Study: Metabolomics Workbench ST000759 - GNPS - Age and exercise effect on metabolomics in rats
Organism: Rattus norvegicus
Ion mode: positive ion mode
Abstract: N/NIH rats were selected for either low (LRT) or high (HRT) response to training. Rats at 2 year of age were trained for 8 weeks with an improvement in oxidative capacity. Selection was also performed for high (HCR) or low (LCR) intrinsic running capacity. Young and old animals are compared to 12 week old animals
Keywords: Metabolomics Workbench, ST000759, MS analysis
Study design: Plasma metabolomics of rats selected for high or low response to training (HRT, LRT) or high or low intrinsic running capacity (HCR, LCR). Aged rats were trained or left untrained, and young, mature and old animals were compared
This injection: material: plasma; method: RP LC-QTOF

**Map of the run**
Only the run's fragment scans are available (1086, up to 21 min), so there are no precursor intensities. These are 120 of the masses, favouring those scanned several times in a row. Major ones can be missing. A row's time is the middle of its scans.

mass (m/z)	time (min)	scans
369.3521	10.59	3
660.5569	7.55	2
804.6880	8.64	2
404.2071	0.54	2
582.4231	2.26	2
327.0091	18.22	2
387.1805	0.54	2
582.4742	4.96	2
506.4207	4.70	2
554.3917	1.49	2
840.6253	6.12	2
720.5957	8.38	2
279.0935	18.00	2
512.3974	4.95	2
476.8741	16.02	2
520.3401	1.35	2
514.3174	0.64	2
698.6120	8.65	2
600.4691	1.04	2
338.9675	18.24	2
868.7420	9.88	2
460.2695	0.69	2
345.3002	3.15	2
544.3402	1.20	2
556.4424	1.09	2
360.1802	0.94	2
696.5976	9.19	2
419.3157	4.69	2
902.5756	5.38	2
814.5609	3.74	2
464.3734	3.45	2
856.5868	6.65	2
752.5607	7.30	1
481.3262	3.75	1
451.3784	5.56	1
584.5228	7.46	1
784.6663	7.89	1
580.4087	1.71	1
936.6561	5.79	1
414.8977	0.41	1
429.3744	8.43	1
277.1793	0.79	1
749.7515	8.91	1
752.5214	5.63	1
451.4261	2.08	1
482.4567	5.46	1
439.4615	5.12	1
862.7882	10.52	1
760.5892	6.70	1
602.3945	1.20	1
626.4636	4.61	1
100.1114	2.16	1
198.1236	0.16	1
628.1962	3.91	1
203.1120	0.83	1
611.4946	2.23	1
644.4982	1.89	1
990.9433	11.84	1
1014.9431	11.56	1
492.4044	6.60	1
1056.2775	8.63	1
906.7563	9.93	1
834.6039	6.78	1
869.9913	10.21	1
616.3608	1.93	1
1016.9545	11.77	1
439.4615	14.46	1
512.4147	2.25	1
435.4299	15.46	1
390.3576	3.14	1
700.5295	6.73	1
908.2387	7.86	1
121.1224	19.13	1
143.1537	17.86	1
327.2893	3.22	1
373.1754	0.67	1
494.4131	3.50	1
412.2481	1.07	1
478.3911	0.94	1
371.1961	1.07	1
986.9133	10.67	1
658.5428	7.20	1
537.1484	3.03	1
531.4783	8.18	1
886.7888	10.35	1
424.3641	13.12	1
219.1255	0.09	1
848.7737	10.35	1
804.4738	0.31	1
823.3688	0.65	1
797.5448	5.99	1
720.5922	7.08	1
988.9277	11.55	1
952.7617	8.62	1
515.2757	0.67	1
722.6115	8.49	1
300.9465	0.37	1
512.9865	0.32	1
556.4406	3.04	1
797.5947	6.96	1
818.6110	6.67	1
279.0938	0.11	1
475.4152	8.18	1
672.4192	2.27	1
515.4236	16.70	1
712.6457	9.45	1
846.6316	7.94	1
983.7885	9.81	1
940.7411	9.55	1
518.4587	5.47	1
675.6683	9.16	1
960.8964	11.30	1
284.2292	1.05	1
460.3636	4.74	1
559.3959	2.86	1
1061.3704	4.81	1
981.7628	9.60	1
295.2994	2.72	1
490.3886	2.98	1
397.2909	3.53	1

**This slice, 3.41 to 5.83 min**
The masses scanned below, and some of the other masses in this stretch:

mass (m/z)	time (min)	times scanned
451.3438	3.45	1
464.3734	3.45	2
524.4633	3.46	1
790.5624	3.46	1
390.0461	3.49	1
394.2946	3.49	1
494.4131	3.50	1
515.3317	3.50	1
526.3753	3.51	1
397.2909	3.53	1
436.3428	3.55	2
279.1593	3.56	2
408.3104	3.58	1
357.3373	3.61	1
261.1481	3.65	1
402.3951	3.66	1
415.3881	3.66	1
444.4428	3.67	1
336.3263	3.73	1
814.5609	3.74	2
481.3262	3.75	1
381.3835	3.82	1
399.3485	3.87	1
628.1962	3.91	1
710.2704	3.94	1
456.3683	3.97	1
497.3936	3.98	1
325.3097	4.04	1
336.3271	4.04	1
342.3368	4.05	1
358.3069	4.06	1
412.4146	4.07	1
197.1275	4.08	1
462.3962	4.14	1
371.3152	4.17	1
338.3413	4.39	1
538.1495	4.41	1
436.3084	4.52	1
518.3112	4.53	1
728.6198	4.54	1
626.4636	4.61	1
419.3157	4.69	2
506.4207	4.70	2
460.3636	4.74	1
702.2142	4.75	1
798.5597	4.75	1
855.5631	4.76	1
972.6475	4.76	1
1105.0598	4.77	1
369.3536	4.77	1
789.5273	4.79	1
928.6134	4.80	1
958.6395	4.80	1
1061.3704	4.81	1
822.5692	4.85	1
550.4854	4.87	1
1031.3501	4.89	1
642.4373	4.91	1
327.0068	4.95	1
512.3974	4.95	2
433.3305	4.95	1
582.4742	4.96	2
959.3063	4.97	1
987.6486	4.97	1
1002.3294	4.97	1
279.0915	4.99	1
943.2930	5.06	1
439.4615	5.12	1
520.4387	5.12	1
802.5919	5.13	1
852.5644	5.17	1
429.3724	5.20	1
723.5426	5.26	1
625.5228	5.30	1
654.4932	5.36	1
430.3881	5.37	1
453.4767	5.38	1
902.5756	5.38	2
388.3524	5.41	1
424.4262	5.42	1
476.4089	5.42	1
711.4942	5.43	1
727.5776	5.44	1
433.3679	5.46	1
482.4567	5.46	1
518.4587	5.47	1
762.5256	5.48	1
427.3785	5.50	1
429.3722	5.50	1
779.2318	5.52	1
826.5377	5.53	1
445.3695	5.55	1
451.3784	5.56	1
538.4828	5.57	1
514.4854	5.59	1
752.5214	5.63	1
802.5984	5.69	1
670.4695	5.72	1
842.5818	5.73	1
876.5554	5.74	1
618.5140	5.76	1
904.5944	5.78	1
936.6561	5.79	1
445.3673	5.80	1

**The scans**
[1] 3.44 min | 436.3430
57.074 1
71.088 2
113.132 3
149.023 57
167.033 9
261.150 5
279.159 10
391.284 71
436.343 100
Ion C26H46NO4+, likely [M+NH4]+ of C26H42O4; structure open. (p = 0.94). Class: Benzene and substituted derivatives.
Fragment ions: 436.343: C26H46NO4+ (precursor) | 391.284: C24H39O4+ | 279.159: C16H23O4+ | 167.033: C8H7O4+ | 149.023: C8H5O3+ | 113.132: C8H17+

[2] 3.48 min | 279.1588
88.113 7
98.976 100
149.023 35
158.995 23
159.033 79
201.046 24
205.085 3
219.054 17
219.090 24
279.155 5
Tentative composition C16H23O4+. Possibly formed in the source. Some main peaks are unassigned, so the spectrum may be mixed.

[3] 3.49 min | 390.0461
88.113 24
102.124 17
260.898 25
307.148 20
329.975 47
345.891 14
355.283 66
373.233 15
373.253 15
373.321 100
Low-mass fragments fit 88.113 C5H14N+.

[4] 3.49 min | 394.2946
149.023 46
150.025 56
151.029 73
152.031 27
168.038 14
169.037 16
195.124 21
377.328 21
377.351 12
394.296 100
No confident match or formula.

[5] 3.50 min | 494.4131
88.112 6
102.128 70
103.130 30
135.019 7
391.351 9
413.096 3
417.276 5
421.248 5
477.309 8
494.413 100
Low-mass fragments fit 102.128 C6H16N+, 88.112 C5H14N+.

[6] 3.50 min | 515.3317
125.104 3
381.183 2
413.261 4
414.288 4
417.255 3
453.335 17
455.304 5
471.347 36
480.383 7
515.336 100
Tentative composition C29H48NaO6+. (p = 0.70).
Fragment ions: 515.336: C29H48NaO6+ (precursor) | 471.347: C28H48NaO4+ | 453.335: C28H46NaO3+

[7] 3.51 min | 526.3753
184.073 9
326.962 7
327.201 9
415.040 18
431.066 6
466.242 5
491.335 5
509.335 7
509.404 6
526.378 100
Precursor loses H2O + NH3 to 491.335.

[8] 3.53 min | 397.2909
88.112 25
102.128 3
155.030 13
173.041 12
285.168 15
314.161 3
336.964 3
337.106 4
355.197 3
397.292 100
Low-mass fragments fit 102.128 C6H16N+, 88.112 C5H14N+.

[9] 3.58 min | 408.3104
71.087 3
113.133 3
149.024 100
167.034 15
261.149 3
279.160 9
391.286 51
Ion C24H42NO4+, likely [M+NH4]+ of C24H38O4; structure open. (p = 0.87). Class: Benzene and substituted derivatives.
Fragment ions: 391.286: C24H39O4+ | 279.160: C16H23O4+ | 167.034: C8H7O4+ | 149.024: C8H5O3+

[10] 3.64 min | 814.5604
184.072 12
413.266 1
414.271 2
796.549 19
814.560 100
Probably PC 36:4;O2, C44H80NO10P, as [M+H]+. (p = 0.73).
Fragment ions: 814.560: C44H81NO10P+ (precursor) | 796.549: C44H79NO9P+ | 184.072: C5H15NO4P+

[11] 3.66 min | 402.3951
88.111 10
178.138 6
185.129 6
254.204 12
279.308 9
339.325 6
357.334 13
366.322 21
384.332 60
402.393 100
Low-mass fragments fit 88.111 C5H14N+.

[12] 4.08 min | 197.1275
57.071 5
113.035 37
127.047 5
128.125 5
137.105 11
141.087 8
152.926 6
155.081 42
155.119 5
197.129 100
Precursor loses C3H6 to 155.081, C2H4O2 to 137.105. Low-mass fragments fit 155.119 C8H15N2O+, 57.071 C4H9+. Ranked ion formulas (unconfirmed): C10H17N2O2+ 0.44.

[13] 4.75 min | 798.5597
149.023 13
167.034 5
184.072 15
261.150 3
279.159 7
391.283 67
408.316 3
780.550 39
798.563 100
Tentative composition C44H81NO9P+. This scan alone may not settle the call. (p = 0.67).
Fragment ions: 798.563: C44H81NO9P+ (precursor) | 780.550: C44H79NO8P+ | 391.283: C24H39O4+ | 279.159: C16H23O4+ | 261.150: C16H21O3+ | 184.072: C5H15NO4P+ | 167.034: C8H7O4+ | 149.023: C8H5O3+

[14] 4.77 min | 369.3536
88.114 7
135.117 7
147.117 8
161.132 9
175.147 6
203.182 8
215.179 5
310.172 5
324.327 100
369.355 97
Low-mass fragments fit 161.132 C12H17+, 147.117 C11H15+, 135.117 C10H15+.

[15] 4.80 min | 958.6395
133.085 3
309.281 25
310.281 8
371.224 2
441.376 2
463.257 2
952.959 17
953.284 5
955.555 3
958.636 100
Tentative composition C51H93NO13P+. (p = 0.52).
Fragment ions: 958.636: C51H93NO13P+ (precursor) | 441.376: C30H49O2+ | 309.281: C20H37O2+

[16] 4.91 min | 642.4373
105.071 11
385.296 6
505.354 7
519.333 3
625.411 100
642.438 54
Tentative composition C38H60NO7+. (p = 0.51).
Ranked candidates for C38H56O7 [M+NH4]+: CCCCCCCCCCCCCCCC(=O)OCC(O)C1OC(c2ccc(C)cc2)OC2COC(c3ccc(C)cc3)OC21 (in silico) 10% | something else 90%
Fragment ions: 642.438: C38H60NO7+ (precursor) | 625.411: C38H57O7+ | 505.354: C30H49O6+ | 385.296: C22H41O5+ | 105.071: C8H9+

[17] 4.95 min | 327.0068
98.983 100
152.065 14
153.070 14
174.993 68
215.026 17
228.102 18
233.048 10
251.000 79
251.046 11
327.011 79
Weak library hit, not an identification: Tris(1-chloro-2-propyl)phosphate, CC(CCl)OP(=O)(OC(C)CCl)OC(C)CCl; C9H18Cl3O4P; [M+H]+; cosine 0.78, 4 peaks.

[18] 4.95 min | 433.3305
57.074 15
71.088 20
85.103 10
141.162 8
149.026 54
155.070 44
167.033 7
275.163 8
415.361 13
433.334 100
Composition C27H45O4+; not identified further. This scan alone may not settle the call.

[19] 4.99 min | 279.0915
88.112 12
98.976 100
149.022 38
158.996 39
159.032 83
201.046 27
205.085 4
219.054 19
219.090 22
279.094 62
Likely metal adduct ion. (p = 0.56)

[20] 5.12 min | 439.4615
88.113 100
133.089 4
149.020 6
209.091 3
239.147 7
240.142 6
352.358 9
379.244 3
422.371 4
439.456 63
Low-mass fragments fit 88.113 C5H14N+. Ranked ion formulas (unconfirmed): C28H59N2O+ 0.20.

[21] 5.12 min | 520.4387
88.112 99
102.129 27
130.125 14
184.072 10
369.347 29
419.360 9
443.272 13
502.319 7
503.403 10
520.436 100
Low-mass fragments fit 88.112 C5H14N+. Ranked ion formulas (unconfirmed): C29H62NO4S+ 0.08.

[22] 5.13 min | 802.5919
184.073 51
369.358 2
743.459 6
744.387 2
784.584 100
Probably PC 36:2;O, C44H84NO9P, as [M+H]+. This scan alone may not settle the call. (p = 0.72).
Fragment ions: 784.584: C44H83NO8P+ | 184.073: C5H15NO4P+

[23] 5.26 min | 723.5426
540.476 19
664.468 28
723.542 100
Tentatively the lipid SM 34:2;O2 (C39H77N2O6P, [M+Na]+). (p = 0.56).
Fragment ions: 723.542: C39H77N2NaO6P+ (precursor) | 664.468: C36H68NNaO6P+

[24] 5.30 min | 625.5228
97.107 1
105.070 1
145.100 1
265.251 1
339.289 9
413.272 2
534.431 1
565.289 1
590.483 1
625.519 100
Precursor loses H2O + NH3 to 590.483. Low-mass fragments fit 105.070 C8H9+.

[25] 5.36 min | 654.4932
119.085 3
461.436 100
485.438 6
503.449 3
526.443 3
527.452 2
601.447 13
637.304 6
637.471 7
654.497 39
Ion C37H68NO8+, likely [M+NH4]+ of C37H64O8; structure open. (p = 0.77).
Fragment ions: 654.497: C37H68NO8+ (precursor) | 637.471: C37H65O8+ | 601.447: C37H61O6+ | 485.438: C33H57O2+ | 461.436: C31H57O2+

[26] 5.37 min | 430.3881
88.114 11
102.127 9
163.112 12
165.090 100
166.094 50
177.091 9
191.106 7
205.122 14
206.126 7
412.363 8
Low-mass fragments fit 102.127 C6H16N+.

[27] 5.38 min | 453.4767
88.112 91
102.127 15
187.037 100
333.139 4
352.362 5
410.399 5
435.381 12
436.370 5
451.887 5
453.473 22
Low-mass fragments fit 102.127 C6H16N+, 88.112 C5H14N+.

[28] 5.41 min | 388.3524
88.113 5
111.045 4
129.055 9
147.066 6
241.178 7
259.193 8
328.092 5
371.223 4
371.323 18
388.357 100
Precursor loses NH3 to 371.323. Low-mass fragments fit 111.045 C6H7O2+, 88.113 C5H14N+.

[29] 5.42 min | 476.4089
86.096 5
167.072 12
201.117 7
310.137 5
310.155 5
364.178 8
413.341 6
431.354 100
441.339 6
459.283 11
Low-mass fragments fit 86.096 C5H12N+. Ranked ion formulas (unconfirmed): C30H54NO3+ 0.44.

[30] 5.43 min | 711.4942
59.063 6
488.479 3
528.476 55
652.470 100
Tentative composition C42H67N2O7+. This ion alone may not settle the call. (p = 0.82).
Fragment ions: 528.476: C35H62NO2+

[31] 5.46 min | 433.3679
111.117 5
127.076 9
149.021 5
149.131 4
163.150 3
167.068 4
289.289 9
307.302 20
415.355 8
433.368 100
Precursor loses H2O to 415.355. Ranked ion formulas (unconfirmed): C28H49O3+ 0.86. Under C28H49O3+: fragments: 415.355 C28H47O2+, 307.302 C21H39O+, 289.289 C21H37+, 127.076 C7H11O2+, 111.117 C8H15+.

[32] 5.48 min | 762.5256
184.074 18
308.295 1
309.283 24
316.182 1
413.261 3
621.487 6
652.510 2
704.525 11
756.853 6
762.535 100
Tentative composition C40H77NO10P+. (p = 0.73). Class: Glycerophospholipids.
Fragment ions: 762.535: C40H77NO10P+ (precursor) | 704.525: C38H75NO8P+ | 621.487: C34H70O7P+ | 308.295: C20H38NO+ | 184.074: C5H15NO4P+

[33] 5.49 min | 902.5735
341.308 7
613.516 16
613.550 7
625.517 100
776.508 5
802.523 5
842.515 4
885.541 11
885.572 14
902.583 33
Fragments are those of a phosphatidylinositol. Mass fits PI 38:5, C47H81O13P, as [M+NH4]+.
Fragment ions: 902.583: C47H85NO13P+ (precursor) | 842.515: C44H77NO12P+ | 802.523: C42H77NO11P+ | 776.508: C40H75NO11P+

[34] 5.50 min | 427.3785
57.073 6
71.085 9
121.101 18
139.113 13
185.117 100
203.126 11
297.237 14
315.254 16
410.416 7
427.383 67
Ranked ion formulas (unconfirmed): C26H51O4+ 0.85. The first would be C26H50O4 as [M+H]+. Under C26H51O4+: fragment formulas: 315.254 C18H35O4+, 185.117 C10H17O3+, 139.113 C9H15O+, 121.101 C9H13+, 71.085 C5H11+.

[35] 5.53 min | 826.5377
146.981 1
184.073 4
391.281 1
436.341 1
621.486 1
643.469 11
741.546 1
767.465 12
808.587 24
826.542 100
Composition C46H78NNaO8P+; not identified further. (p = 0.99).
Fragment ions: 826.542: C46H78NNaO8P+ (precursor) | 767.465: C43H69NaO8P+

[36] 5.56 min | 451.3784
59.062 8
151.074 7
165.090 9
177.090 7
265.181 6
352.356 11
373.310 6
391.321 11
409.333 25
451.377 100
Precursor loses C3H6 to 409.333.

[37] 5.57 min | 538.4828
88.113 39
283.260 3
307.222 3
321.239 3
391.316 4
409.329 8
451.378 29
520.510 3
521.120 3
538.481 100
Ranked ion formulas (unconfirmed): C33H64NO4+ 0.60. Under C33H64NO4+: assigned product ions: 451.378 C28H51O4+, 409.329 C25H45O4+.

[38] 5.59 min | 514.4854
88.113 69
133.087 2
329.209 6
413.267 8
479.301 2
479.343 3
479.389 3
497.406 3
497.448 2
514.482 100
Low-mass fragments fit 88.113 C5H14N+. Ranked ion formulas (unconfirmed): C31H64NO4+ 0.50.

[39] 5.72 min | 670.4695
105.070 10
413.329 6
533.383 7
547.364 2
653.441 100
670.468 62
Tentatively CCCCCCCCCCCCCCCCCC(=O)OCC(O)C1OC(c2ccc(C)cc2)OC2COC(c3ccc(C)cc3)OC21 or a related isomer (C40H60O7, [M+NH4]+). (p = 0.59).
Fragment ions: 670.468: C40H64NO7+ (precursor) | 653.441: C40H61O7+ | 533.383: C32H53O6+ | 105.070: C8H9+

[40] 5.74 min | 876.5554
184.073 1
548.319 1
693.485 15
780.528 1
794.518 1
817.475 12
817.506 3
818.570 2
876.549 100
Ion C50H80NNaO8P+, likely [M+Na]+ of C50H80NO8P; structure open. (p = 0.89). Class: Glycerophospholipids.
Fragment ions: 876.549: C50H80NNaO8P+ (precursor) | 817.475: C47H71NaO8P+ | 794.518: C47H73NO7P+

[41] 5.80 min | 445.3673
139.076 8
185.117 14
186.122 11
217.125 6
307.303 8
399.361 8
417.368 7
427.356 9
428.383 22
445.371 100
Composition C29H49O3+; not identified further. This scan alone may not settle the call.

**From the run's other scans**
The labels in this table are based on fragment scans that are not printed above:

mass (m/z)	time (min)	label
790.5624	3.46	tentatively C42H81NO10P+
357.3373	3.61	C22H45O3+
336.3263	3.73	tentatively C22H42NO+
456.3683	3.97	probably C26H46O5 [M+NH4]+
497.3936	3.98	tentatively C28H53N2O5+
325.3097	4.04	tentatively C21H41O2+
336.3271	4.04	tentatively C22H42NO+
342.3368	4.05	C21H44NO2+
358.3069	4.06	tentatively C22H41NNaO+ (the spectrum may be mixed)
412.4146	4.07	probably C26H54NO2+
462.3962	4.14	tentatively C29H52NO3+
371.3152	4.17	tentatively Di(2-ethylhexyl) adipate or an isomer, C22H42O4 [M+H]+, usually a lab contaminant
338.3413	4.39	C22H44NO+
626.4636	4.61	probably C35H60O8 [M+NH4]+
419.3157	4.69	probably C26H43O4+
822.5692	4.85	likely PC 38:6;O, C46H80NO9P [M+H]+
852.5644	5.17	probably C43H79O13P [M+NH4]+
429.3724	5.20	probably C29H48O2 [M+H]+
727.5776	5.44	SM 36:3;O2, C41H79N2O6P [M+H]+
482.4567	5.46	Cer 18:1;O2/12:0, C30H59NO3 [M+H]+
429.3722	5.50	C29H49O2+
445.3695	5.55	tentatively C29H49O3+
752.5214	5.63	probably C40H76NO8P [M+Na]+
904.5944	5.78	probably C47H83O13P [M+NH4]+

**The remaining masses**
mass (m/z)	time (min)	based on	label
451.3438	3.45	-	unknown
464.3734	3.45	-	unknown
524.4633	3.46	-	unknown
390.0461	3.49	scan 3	unknown
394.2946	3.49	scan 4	unknown
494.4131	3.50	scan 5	unknown
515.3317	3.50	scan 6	tentatively C29H48NaO6+
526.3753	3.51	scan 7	unknown
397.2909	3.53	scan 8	unknown
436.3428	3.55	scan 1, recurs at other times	probably C26H42O4 [M+NH4]+ (perhaps background, or a peak's tail)
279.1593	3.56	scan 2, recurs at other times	tentatively C16H23O4+ (the spectrum may be mixed) (perhaps background, or a peak's tail)
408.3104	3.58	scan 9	probably C24H38O4 [M+NH4]+
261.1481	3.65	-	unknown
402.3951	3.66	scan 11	unknown
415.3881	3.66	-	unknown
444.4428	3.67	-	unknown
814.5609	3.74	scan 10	likely PC 36:4;O2, C44H80NO10P [M+H]+
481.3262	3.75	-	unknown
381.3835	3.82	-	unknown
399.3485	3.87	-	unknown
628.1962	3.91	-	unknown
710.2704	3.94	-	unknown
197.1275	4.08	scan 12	unknown
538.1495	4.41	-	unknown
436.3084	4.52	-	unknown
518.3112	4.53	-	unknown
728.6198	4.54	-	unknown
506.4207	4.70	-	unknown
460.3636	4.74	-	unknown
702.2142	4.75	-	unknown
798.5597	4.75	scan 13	tentatively C44H81NO9P+
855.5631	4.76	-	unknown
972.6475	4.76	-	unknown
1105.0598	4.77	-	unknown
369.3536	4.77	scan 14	unknown
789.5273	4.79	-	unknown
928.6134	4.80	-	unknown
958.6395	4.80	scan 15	tentatively C51H93NO13P+
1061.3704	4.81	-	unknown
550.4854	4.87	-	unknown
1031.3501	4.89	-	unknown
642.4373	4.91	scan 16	tentatively C38H60NO7+
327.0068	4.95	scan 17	unknown
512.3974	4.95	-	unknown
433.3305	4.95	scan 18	probably C27H45O4+
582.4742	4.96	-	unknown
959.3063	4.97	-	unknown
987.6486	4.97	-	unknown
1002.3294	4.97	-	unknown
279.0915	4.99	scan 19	probably a metal adduct ion
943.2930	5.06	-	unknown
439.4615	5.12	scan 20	unknown
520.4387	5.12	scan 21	unknown
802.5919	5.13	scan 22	likely PC 36:2;O, C44H84NO9P [M+H]+
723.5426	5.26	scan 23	tentatively SM 34:2;O2, C39H77N2O6P [M+Na]+
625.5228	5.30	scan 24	unknown
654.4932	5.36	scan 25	probably C37H64O8 [M+NH4]+
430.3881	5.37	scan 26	unknown
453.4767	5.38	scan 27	unknown
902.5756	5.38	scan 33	PI 38:5, C47H81O13P [M+NH4]+
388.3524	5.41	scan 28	unknown
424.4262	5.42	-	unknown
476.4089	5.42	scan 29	unknown
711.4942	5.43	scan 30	tentatively C42H67N2O7+
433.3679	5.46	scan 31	unknown
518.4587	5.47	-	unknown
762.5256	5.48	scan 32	tentatively C40H77NO10P+
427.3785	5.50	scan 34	unknown
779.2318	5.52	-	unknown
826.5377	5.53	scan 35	C46H78NNaO8P+
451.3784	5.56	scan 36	unknown
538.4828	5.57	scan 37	unknown
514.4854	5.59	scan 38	unknown
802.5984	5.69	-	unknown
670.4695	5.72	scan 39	tentatively CCCCCCCCCCCCCCCCCC(=O)OCC(O)C1OC(c2ccc(C)cc2)OC2COC(c3ccc(C)cc3)OC21 or an isomer, C40H60O7 [M+NH4]+, usually a lab contaminant
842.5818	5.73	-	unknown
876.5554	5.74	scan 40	probably C50H80NO8P [M+Na]+
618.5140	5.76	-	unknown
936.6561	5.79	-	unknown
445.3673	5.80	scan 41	probably C29H49O3+